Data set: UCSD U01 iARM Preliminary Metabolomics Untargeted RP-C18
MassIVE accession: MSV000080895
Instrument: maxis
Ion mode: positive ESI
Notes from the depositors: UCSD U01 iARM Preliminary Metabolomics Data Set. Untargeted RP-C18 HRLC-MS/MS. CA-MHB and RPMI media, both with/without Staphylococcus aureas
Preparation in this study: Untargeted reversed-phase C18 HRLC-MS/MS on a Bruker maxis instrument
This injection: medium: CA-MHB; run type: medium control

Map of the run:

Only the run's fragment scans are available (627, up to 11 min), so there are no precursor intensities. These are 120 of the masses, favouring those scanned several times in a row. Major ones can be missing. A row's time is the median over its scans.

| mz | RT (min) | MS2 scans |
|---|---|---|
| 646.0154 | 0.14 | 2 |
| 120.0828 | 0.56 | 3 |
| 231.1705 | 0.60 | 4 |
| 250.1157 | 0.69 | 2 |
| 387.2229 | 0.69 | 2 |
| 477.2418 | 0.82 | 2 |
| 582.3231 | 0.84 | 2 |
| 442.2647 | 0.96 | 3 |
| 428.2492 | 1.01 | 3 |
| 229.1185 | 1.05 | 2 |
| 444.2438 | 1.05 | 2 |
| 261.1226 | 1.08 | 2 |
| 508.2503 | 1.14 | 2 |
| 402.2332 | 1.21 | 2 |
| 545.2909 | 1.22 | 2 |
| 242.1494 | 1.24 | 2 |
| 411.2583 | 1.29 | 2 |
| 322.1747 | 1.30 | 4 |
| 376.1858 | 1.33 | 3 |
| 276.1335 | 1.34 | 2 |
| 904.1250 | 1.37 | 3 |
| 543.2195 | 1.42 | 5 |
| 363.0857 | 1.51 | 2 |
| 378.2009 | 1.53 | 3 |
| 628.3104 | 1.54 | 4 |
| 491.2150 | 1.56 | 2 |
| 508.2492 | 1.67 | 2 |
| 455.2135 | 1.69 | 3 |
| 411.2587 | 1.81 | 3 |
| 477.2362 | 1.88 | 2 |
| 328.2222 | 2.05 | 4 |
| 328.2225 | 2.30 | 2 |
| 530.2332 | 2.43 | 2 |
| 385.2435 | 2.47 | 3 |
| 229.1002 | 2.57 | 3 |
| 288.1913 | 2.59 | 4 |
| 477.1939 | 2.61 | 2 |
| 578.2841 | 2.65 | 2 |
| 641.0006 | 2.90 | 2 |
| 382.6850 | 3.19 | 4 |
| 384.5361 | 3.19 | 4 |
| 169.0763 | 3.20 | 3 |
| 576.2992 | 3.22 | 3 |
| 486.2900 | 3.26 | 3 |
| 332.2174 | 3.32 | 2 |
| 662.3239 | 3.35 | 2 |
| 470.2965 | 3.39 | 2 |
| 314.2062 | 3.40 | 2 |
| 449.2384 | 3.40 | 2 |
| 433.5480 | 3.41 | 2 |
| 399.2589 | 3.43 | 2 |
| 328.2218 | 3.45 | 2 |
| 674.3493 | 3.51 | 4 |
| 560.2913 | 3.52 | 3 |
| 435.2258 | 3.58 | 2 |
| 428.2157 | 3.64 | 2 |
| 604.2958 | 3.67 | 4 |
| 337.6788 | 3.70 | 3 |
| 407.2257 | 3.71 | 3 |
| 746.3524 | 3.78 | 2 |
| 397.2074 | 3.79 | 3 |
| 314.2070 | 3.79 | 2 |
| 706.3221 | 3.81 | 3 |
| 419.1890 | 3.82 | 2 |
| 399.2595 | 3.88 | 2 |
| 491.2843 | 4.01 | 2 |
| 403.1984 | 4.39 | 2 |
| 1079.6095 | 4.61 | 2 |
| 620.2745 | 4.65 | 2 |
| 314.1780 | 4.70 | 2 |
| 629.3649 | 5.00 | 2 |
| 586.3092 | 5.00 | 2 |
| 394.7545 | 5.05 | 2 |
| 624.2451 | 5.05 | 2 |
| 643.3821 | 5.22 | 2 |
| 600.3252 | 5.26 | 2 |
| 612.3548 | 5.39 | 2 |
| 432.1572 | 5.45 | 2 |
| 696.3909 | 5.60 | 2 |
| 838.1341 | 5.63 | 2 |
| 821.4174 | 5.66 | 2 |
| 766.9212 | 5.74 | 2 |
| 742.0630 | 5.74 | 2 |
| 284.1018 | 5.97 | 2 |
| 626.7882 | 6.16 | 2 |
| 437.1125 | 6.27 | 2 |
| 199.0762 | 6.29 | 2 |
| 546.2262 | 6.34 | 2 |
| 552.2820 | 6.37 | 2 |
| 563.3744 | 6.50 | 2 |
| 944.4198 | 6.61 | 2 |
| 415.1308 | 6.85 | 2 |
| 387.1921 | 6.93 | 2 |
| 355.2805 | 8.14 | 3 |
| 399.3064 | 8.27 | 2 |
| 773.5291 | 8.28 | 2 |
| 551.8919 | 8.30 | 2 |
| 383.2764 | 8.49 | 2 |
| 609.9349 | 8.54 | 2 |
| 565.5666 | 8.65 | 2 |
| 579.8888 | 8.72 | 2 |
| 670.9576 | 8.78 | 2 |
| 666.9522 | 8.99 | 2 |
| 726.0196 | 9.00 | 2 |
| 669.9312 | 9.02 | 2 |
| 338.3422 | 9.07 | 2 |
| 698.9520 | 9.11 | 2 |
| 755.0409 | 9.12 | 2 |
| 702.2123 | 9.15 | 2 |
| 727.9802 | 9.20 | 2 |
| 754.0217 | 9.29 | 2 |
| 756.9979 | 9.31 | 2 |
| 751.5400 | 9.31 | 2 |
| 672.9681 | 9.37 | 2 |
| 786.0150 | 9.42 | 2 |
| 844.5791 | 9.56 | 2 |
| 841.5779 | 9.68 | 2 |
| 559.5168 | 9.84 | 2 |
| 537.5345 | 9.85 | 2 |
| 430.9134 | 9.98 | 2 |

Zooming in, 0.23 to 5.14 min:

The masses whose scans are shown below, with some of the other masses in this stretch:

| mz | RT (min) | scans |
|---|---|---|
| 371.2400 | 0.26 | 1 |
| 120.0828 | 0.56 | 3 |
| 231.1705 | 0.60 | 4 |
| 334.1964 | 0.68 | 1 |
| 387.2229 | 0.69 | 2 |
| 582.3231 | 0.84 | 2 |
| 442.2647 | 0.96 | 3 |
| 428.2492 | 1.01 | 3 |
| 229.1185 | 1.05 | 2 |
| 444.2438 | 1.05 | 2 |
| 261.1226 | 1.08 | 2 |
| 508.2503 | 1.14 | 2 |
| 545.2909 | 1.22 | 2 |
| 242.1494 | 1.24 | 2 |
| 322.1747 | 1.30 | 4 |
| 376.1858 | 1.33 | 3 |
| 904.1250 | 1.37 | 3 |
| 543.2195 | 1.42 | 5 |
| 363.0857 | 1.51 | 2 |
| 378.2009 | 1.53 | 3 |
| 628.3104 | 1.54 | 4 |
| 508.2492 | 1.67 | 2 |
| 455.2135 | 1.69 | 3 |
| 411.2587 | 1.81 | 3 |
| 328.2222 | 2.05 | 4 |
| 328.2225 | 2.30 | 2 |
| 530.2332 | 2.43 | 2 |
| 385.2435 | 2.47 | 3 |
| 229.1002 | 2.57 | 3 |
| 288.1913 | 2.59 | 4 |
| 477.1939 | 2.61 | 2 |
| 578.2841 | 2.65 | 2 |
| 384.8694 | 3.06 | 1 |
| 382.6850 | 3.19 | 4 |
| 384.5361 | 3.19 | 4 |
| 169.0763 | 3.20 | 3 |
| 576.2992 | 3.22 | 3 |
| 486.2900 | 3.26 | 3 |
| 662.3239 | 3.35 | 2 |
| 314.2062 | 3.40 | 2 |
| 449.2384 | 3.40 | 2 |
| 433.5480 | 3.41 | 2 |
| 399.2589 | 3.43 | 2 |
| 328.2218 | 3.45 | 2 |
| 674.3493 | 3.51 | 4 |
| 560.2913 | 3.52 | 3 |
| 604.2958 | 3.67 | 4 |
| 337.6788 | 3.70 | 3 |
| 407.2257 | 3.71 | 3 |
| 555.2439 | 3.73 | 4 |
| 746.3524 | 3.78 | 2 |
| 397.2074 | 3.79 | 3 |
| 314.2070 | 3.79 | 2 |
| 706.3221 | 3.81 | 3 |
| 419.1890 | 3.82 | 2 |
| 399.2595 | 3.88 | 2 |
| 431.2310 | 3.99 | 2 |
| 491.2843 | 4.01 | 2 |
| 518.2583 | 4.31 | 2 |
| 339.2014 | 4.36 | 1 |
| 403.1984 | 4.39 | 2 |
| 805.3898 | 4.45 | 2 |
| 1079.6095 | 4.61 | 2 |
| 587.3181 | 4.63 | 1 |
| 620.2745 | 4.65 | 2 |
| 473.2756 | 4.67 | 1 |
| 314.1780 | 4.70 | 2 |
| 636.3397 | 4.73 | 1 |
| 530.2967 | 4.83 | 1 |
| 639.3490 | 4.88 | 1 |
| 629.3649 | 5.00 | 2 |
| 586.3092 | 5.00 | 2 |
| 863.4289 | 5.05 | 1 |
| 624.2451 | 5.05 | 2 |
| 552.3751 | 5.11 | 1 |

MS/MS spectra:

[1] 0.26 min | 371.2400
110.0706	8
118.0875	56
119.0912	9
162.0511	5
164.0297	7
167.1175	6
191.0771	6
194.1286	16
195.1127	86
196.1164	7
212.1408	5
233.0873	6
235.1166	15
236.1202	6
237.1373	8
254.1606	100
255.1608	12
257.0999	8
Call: Small ions: 118.0875 C5H12NO2+. No formula scored well. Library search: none.

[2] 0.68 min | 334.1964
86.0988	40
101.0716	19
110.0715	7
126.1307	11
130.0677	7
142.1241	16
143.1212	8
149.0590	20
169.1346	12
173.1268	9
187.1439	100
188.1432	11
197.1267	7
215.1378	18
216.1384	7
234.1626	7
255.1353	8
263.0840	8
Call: C14H28N3O6+; most likely C14H27N3O6 as [M+H]+. No structure assigned. This scan alone may not settle the call.
Peak assignments: m/z 101.0716 C4H9N2O+ | m/z 110.0715 C5H8N3+ | m/z 142.1241 C8H16NO+ | m/z 169.1346 C9H17N2O+ | m/z 187.1439 C9H19N2O2+ | m/z 188.1432 C13H18N+ | m/z 215.1378 C10H19N2O3+ | m/z 234.1626 C13H20N3O+ | m/z 255.1353 C12H19N2O4+

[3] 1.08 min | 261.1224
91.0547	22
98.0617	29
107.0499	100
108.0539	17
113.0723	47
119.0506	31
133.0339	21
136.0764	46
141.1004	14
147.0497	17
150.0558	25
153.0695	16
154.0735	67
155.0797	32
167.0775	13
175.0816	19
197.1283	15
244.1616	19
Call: [M+H]+ of C14H16N2O3; a weak lead is cyclo(tyrosyl-prolyl), O=C1NC(Cc2ccc(O)cc2)C(=O)N2CCCC12 or something close to it.
Peak assignments: m/z 91.0547 C7H7+ | m/z 98.0617 C5H8NO+ | m/z 107.0499 C7H7O+ | m/z 113.0723 C5H9N2O+ | m/z 119.0506 C8H7O+ | m/z 136.0764 C8H10NO+ | m/z 150.0558 C8H8NO2+ | m/z 153.0695 C12H9+

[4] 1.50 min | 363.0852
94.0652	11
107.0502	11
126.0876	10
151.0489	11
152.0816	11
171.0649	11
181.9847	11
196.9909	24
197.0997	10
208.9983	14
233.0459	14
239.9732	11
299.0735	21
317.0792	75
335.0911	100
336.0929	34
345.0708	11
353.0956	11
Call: Ion formula probably C21H15O6+.
Peak assignments: m/z 107.0502 C7H7O+ | m/z 233.0459 C12H9O5+ | m/z 299.0735 C20H11O3+ (loss of CH2O2 + H2O) | m/z 317.0792 C20H13O4+ (loss of CH2O2) | m/z 335.0911 C20H15O5+ (loss of CO)

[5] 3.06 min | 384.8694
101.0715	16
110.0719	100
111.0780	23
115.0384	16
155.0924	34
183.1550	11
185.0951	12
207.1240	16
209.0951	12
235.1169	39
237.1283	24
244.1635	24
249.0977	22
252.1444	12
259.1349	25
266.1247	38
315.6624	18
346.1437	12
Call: Small ions: 101.0715 C4H9N2O+. No formula scored well. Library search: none.

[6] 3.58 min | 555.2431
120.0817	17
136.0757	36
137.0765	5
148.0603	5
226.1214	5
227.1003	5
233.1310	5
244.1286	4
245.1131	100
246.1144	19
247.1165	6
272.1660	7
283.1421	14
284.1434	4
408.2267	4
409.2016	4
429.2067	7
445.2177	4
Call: Ion formula probably C28H35N4O8+.
Chance of each structure for C28H34N4O8 [M+H]+: 5% NC(Cc1ccccc1)C(=O)NC(Cc1ccc(O)cc1)C(=O)N1CCCC1C(=O)NC(CCC(=O)O)C(=O)O (in silico) | 5% NC(Cc1ccc(O)cc1)C(=O)NC(Cc1ccccc1)C(=O)N1CCCC1C(=O)NC(CCC(=O)O)C(=O)O (in silico) | 90% other
Peak assignments: m/z 120.0817 C8H10N+ | m/z 136.0757 C8H10NO+ | m/z 148.0603 C5H10NO4+ | m/z 227.1003 C5H15N4O6+ | m/z 244.1286 C10H18N3O4+ | m/z 245.1131 C10H17N2O5+ | m/z 272.1660 C17H22NO2+ | m/z 445.2177 C27H29N2O4+

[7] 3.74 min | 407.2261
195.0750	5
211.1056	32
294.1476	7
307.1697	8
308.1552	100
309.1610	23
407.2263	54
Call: C18H32N4NaO5+; most likely C18H32N4O5 as [M+Na]+. No structure assigned.

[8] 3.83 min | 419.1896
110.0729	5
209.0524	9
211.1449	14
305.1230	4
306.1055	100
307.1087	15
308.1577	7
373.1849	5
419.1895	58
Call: C18H28N4NaO6+; most likely C18H28N4O6 as [M+Na]+. No structure assigned.
Chance of each structure for C18H28N4O6 [M+Na]+: 15% CCC(C)C(NC(=O)C1CCCN1C(=O)CNC(=O)C1CCC(=O)N1)C(=O)O (in silico) | 5% CC(C)CC(NC(=O)C1CCCN1C(=O)CNC(=O)C1CCC(=O)N1)C(=O)O (in silico) | 80% other
Peak assignments: m/z 306.1055 C12H17N3NaO5+ | m/z 308.1577 C13H23N3NaO4+ | m/z 373.1849 C17H26N4NaO4+ (loss of CH2O2) | m/z 419.1895 C18H28N4NaO6+ precursor

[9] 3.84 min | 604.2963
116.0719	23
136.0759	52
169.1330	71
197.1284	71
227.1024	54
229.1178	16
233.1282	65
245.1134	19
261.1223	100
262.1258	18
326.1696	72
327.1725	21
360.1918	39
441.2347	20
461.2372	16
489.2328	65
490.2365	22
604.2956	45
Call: Likely beta-casochemotide-1, CC(C)C(NC(=O)C1CCCN1C(=O)C(N)Cc1ccc(O)cc1)C(=O)NC(CCC(=O)O)C(=O)N1CCCC1C(=O)O or a close isomer (C29H41N5O9, [M+H]+). Likely class: Polypeptides.
Peak assignments: m/z 116.0719 C5H10NO2+ | m/z 136.0759 C8H10NO+ | m/z 169.1330 C9H17N2O+ | m/z 197.1284 C10H17N2O2+ | m/z 227.1024 C10H15N2O4+ | m/z 233.1282 C13H17N2O2+ | m/z 245.1134 C10H17N2O5+ | m/z 461.2372 C23H33N4O6+ | m/z 489.2328 C24H33N4O7+ | m/z 604.2956 C29H42N5O9+ precursor

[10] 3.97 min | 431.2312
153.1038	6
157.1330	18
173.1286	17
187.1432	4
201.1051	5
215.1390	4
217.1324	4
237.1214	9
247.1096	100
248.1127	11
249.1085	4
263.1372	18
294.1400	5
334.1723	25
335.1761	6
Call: [M+H]+ of C19H34N4O5S; a weak lead is CSCCC(NC(=O)C1CCCN1C(=O)C(CC(C)C)NC(=O)C(C)N)C(=O)O or something close to it. Likely class: Polypeptides.
Peak assignments: m/z 153.1038 C8H13N2O+ | m/z 157.1330 C8H17N2O+ | m/z 173.1286 C8H17N2O2+ | m/z 187.1432 C9H19N2O2+ | m/z 215.1390 C10H19N2O3+ | m/z 237.1214 C7H17N4O5+ | m/z 247.1096 C10H19N2O3S+ | m/z 294.1400 C12H24NO5S+

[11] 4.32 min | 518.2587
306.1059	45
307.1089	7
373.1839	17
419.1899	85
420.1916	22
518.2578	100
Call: C23H37N5NaO7+; most likely C23H37N5O7 as [M+Na]+. No structure assigned.
Peak assignments: m/z 373.1839 C17H26N4NaO4+ | m/z 518.2578 C23H37N5NaO7+ precursor

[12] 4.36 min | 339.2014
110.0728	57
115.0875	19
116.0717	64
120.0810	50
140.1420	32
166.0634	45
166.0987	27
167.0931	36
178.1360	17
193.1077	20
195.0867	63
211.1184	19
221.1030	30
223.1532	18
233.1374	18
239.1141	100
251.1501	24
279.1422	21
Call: Small ions: 140.1420 C9H18N+, 116.0717 C5H10NO2+, 115.0875 C5H11N2O+. No formula scored well. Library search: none.

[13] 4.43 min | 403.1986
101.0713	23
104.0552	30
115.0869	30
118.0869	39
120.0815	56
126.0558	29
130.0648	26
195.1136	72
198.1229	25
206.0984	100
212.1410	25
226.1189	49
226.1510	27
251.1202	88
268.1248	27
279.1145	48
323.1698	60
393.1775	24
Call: Small ions: 118.0869 C5H12NO2+, 115.0869 C5H11N2O+, 101.0713 C4H9N2O+. Tentative formulas, best first: C20H27N4O5+ 0.15. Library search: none.

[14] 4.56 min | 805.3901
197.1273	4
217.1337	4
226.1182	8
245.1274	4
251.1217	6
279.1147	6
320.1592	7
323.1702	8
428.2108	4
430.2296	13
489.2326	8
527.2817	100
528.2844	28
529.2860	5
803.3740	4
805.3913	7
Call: C37H57N8O10S+; most likely C37H56N8O10S as [M+H]+. No structure assigned.
Chance of each structure for C37H56N8O10S [M+H]+: 21% CSCCC(N)C(=O)NC(Cc1ccccc1)C(=O)N1CCCC1C(=O)N1CCCC1C(=O)NC(CCC(N)=O)C(=O)NC(CO)C(=O)NC(C(=O)O)C(C)C (in silico) | 79% other
Peak assignments: m/z 217.1337 C13H17N2O+ | m/z 226.1182 C10H16N3O3+ | m/z 805.3913 C37H57N8O10S+ precursor

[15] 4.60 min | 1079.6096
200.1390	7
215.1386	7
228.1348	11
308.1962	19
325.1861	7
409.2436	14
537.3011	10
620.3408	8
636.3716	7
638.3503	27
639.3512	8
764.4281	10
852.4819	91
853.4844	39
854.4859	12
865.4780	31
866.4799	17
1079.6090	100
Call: [M+H]+ of C49H82N12O15; a weak lead is CCC(C)C(NC(=O)C(N)CC(N)=O)C(=O)N1CCCC1C(=O)N1CCCC1C(=O)NC(CC(C)C)C(=O)NC(C(=O)NC(CCC(N)=O)C(=O)NC(C(=O)N1CCCC1C(=O)NC(C(=O)O)C(C)C)C(C)O)C(C)O or something close to it. Likely class: Polypeptides.
Chance of each structure for C49H82N12O15 [M+H]+: 34% CCC(C)C(NC(=O)C(N)CC(N)=O)C(=O)N1CCCC1C(=O)N1CCCC1C(=O)NC(CC(C)C)C(=O)NC(C(=O)NC(CCC(N)=O)C(=O)NC(C(=O)N1CCCC1C(=O)NC(C(=O)O)C(C)C)C(C)O)C(C)O | 3% CC(C)CC(NC(=O)C1CCCN1C(=O)C1CCCN1C(=O)C(CC(C)C)NC(=O)C(N)CC(N)=O)C(=O)NC(C(=O)NC(CCC(N)=O)C(=O)NC(C(=O)N1CCCC1C(=O)NC(C(=O)O)C(C)C)C(C)O)C(C)O (in silico) | 63% other

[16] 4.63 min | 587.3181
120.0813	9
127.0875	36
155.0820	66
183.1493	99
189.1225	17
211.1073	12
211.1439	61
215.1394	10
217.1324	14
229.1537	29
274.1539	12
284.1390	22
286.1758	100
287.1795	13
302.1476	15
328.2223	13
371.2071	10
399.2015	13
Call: C29H43N6O7+; most likely C29H42N6O7 as [M+H]+. No structure assigned. Likely class: Polypeptides.
Chance of each structure for C29H42N6O7 [M+H]+: 13% CC(C)CC(NC(=O)C1CCCN1C(=O)C(Cc1ccccc1)NC(=O)C1CCCN1C(=O)CN)C(=O)NCC(=O)O (in silico) | 6% CCC(C)C(NC(=O)C1CCCN1C(=O)C(Cc1ccccc1)NC(=O)C1CCCN1C(=O)CN)C(=O)NCC(=O)O (in silico) | 81% other
Peak assignments: m/z 120.0813 C8H10N+ | m/z 127.0875 C6H11N2O+ | m/z 155.0820 C7H11N2O2+ | m/z 183.1493 C10H19N2O+ | m/z 211.1073 C10H15N2O3+ | m/z 211.1439 C11H19N2O2+ | m/z 215.1394 C10H19N2O3+ | m/z 229.1537 C11H21N2O3+

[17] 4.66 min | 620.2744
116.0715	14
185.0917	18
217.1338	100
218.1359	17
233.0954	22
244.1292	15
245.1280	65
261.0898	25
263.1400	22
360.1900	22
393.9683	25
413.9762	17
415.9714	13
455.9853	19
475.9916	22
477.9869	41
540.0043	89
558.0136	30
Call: C29H42N5O8S+; most likely C29H41N5O8S as [M+H]+. No structure assigned. Likely class: Polypeptides.
Chance of each structure for C29H41N5O8S [M+H]+: 23% CSCCC(NC(=O)C(N)CCC(=O)O)C(=O)N1CCCC1C(=O)NC(Cc1ccccc1)C(=O)N1CCCC1C(=O)O (in silico) | 77% other
Peak assignments: m/z 116.0715 C5H10NO2+ | m/z 185.0917 C8H13N2O3+ | m/z 217.1338 C13H17N2O+ | m/z 244.1292 C10H18N3O4+ | m/z 263.1400 C14H19N2O3+

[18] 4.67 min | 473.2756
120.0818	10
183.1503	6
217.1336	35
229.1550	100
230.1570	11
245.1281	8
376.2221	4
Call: C25H37N4O5+; most likely C25H36N4O5 as [M+H]+. No structure assigned. Likely class: Polypeptides.
Chance of each structure for C25H36N4O5 [M+H]+: 19% CCC(C)C(NC(=O)C1CCCN1C(=O)C(Cc1ccccc1)NC(=O)C1CCCN1)C(=O)O (in silico) | 3% CC(C)CC(NC(=O)C1CCCN1C(=O)C(Cc1ccccc1)NC(=O)C1CCCN1)C(=O)O (in silico) | 78% other
Peak assignments: m/z 120.0818 C8H10N+ | m/z 183.1503 C10H19N2O+ | m/z 217.1336 C13H17N2O+ | m/z 229.1550 C11H21N2O3+ | m/z 376.2221 C20H30N3O4+ (loss of C5H7NO)

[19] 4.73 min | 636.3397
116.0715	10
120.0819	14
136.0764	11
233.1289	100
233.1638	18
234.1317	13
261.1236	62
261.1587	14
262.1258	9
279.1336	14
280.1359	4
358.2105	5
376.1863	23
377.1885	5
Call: C34H46N5O7+; most likely C34H45N5O7 as [M+H]+. No structure assigned.
Chance of each structure for C34H45N5O7 [M+H]+: 7% CCC(C)C(NC(=O)C(N)Cc1ccccc1)C(=O)N1CCCC1C(=O)NC(Cc1ccc(O)cc1)C(=O)N1CCCC1C(=O)O (in silico) | 5% CC(C)CC(NC(=O)C(N)Cc1ccccc1)C(=O)N1CCCC1C(=O)NC(Cc1ccc(O)cc1)C(=O)N1CCCC1C(=O)O (in silico) | 88% other
Peak assignments: m/z 116.0715 C5H10NO2+ | m/z 120.0819 C8H10N+ | m/z 136.0764 C8H10NO+ | m/z 233.1289 C13H17N2O2+ | m/z 261.1236 C14H17N2O3+

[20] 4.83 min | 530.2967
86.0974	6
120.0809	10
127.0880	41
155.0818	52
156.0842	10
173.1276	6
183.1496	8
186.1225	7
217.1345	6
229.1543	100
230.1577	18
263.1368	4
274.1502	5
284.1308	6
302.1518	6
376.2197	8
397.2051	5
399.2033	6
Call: C27H40N5O6+; most likely C27H39N5O6 as [M+H]+. No structure assigned. Likely class: Polypeptides.
Chance of each structure for C27H39N5O6 [M+H]+: 49% CCC(C)C(NC(=O)C1CCCN1C(=O)C(Cc1ccccc1)NC(=O)C1CCCN1C(=O)CN)C(=O)O | 21% CC(C)CC(NC(=O)C1CCCN1C(=O)C(Cc1ccccc1)NC(=O)C1CCCN1C(=O)CN)C(=O)O | 30% other
Peak assignments: m/z 86.0974 C5H12N+ | m/z 120.0809 C8H10N+ | m/z 127.0880 C6H11N2O+ | m/z 155.0818 C7H11N2O2+ | m/z 183.1496 C10H19N2O+ | m/z 186.1225 C8H16N3O2+ | m/z 217.1345 C13H17N2O+ | m/z 229.1543 C11H21N2O3+ | m/z 263.1368 C9H19N4O5+ | m/z 274.1502 C10H20N5O4+ | m/z 284.1308 C17H18NO3+ | m/z 302.1518 C16H20N3O3+ | m/z 376.2197 C15H30N5O6+ | m/z 399.2033 C21H27N4O4+

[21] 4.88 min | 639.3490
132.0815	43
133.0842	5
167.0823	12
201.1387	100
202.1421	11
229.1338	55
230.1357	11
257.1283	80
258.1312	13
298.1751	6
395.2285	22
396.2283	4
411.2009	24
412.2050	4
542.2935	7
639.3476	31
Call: C33H47N6O7+; most likely C33H46N6O7 as [M+H]+. No structure assigned.
Peak assignments: m/z 132.0815 C9H10N+ | m/z 167.0823 C8H11N2O2+ | m/z 201.1387 C13H17N2+ | m/z 229.1338 C14H17N2O+ | m/z 639.3476 C33H47N6O7+ precursor

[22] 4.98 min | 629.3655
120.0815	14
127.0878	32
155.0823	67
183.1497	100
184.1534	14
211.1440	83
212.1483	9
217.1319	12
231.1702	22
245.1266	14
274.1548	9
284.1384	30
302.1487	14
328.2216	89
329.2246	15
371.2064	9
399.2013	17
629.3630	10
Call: [M+H]+ of C32H48N6O7; a weak lead is CCC(C)C(NC(=O)C1CCCN1C(=O)C(Cc1ccccc1)NC(=O)C1CCCN1C(=O)CN)C(=O)NC(C(=O)O)C(C)C or something close to it. Likely class: Polypeptides.
Chance of each structure for C32H48N6O7 [M+H]+: 42% CCC(C)C(NC(=O)C1CCCN1C(=O)C(Cc1ccccc1)NC(=O)C1CCCN1C(=O)CN)C(=O)NC(C(=O)O)C(C)C | 7% CC(C)CC(NC(=O)C1CCCN1C(=O)C(Cc1ccccc1)NC(=O)C1CCCN1C(=O)CN)C(=O)NC(C(=O)O)C(C)C (in silico) | 51% other
Peak assignments: m/z 120.0815 C8H10N+ | m/z 127.0878 C6H11N2O+ | m/z 155.0823 C7H11N2O2+ | m/z 183.1497 C10H19N2O+ | m/z 211.1440 C11H19N2O2+ | m/z 231.1702 C11H23N2O3+ | m/z 629.3630 C32H49N6O7+ precursor

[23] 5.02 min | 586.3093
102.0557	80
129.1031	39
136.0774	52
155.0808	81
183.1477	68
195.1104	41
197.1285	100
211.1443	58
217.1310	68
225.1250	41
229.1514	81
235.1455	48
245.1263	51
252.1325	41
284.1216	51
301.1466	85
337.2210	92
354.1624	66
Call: Small ions: 102.0557 C4H8NO2+. No formula scored well. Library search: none.

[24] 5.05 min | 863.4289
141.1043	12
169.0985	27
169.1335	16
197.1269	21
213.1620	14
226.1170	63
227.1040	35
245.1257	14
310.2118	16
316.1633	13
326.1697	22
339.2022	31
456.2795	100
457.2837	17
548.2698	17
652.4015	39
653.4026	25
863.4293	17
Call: Small ions: 141.1043 C7H13N2O+. No formula scored well. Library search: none.

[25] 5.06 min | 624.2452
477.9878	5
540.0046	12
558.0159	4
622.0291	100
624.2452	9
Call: The ion is C29H39N5NaO7S+. This ion alone may not settle the call. Much of the strong signal is not assigned to this ion.

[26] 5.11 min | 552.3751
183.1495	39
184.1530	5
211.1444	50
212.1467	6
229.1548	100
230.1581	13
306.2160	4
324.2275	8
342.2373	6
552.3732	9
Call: C28H50N5O6+; most likely C28H49N5O6 as [M+H]+. No structure assigned. Likely class: Carboxylic acids and derivatives.
Chance of each structure for C28H49N5O6 [M+H]+: 33% CC(C)CC(N)C(=O)N1CCCC1C(=O)NC(CC(C)C)C(=O)N1CCCC1C(=O)NC(CC(C)C)C(=O)O | 10% CCC(C)C(N)C(=O)N1CCCC1C(=O)NC(C(=O)N1CCCC1C(=O)NC(C(=O)O)C(C)CC)C(C)CC (in silico) | 57% other
Peak assignments: m/z 183.1495 C10H19N2O+ | m/z 211.1444 C11H19N2O2+ | m/z 229.1548 C11H21N2O3+ | m/z 552.3732 C28H50N5O6+ precursor

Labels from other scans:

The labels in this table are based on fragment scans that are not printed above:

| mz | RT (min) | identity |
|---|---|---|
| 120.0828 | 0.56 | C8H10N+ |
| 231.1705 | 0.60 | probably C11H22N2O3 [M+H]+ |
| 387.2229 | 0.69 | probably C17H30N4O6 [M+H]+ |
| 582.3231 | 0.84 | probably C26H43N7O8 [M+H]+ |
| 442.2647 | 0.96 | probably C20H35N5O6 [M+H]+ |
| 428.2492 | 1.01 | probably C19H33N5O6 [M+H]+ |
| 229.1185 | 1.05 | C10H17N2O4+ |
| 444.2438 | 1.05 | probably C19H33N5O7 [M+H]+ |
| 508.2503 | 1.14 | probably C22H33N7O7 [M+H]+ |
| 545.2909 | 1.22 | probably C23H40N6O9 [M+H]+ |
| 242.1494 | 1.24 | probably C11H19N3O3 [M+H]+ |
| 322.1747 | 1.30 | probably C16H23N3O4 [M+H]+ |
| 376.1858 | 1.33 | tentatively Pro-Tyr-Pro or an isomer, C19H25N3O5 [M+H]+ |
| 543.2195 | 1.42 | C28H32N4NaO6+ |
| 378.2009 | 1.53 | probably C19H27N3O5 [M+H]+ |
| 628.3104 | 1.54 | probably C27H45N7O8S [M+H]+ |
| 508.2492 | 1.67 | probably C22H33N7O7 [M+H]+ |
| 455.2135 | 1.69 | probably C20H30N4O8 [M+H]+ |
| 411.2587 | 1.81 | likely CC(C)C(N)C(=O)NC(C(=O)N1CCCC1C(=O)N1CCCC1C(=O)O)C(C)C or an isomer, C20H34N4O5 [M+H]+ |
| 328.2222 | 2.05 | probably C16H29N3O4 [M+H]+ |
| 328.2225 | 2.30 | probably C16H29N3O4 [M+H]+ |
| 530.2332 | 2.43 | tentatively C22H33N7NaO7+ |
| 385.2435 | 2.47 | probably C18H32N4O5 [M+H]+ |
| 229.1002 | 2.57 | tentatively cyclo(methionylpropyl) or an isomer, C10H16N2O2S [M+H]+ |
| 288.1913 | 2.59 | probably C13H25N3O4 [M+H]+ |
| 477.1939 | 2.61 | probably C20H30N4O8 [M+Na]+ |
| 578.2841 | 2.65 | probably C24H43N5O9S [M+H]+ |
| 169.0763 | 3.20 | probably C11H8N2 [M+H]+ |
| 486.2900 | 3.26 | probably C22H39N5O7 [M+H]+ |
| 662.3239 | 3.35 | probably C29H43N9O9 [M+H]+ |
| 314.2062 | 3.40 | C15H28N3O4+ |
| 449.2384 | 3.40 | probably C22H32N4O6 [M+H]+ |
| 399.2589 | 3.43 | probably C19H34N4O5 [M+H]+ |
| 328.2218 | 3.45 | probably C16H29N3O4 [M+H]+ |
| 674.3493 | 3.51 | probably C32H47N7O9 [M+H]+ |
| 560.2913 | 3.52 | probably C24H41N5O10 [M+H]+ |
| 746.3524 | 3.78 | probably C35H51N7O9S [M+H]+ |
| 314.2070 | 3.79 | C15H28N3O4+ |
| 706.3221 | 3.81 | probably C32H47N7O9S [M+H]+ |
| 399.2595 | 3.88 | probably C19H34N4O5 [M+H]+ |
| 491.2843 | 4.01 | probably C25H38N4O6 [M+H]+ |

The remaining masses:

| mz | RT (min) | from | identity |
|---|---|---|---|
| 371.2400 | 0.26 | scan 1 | no label |
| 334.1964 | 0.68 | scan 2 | probably C14H27N3O6 [M+H]+ |
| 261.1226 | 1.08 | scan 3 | tentatively cyclo(tyrosyl-prolyl) or an isomer, C14H16N2O3 [M+H]+ |
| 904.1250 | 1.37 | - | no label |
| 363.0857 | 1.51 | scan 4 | tentatively C21H15O6+ |
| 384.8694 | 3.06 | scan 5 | no label |
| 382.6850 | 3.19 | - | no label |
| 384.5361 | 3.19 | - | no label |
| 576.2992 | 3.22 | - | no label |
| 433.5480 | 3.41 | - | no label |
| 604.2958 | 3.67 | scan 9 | likely beta-casochemotide-1 or an isomer, C29H41N5O9 [M+H]+ |
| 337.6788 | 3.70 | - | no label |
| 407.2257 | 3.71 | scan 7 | probably C18H32N4O5 [M+Na]+ |
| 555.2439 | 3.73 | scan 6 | tentatively C28H35N4O8+ |
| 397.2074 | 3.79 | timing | probably [M+H]+ of the molecule that gives 419.1890 (C18H28N4O6) |
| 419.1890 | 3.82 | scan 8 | probably C18H28N4O6 [M+Na]+ |
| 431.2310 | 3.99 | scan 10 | tentatively CSCCC(NC(=O)C1CCCN1C(=O)C(CC(C)C)NC(=O)C(C)N)C(=O)O or an isomer, C19H34N4O5S [M+H]+ |
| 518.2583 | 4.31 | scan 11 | probably C23H37N5O7 [M+Na]+ |
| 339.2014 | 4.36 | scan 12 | no label |
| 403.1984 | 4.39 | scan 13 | no label |
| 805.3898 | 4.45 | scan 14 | probably C37H56N8O10S [M+H]+ |
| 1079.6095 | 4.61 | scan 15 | tentatively CCC(C)C(NC(=O)C(N)CC(N)=O)C(=O)N1CCCC1C(=O)N1CCCC1C(=O)NC(CC(C)C)C(=O)NC(C(=O)NC(CCC(N)=O)C(=O)NC(C(=O)N1CCCC1C(=O)NC(C(=O)O)C(C)C)C(C)O)C(C)O or an isomer, C49H82N12O15 [M+H]+ |
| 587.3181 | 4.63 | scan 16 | probably C29H42N6O7 [M+H]+ |
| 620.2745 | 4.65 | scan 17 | probably C29H41N5O8S [M+H]+ |
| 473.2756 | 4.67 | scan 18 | probably C25H36N4O5 [M+H]+ |
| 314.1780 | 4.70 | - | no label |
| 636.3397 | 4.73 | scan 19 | probably C34H45N5O7 [M+H]+ |
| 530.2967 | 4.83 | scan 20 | probably C27H39N5O6 [M+H]+ |
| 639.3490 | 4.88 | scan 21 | probably C33H46N6O7 [M+H]+ |
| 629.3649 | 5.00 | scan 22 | tentatively CCC(C)C(NC(=O)C1CCCN1C(=O)C(Cc1ccccc1)NC(=O)C1CCCN1C(=O)CN)C(=O)NC(C(=O)O)C(C)C or an isomer, C32H48N6O7 [M+H]+ |
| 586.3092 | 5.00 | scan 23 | no label |
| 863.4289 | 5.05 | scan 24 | no label |
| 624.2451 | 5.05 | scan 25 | probably C29H39N5NaO7S+ (the spectrum may be mixed) |
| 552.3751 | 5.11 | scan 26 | probably C28H49N5O6 [M+H]+ |

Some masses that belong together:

- At 3.82 min, 2 masses probably come from one molecule, C18H28N4O6: 419.1890 [M+Na]+ and 397.2074 [M+H]+.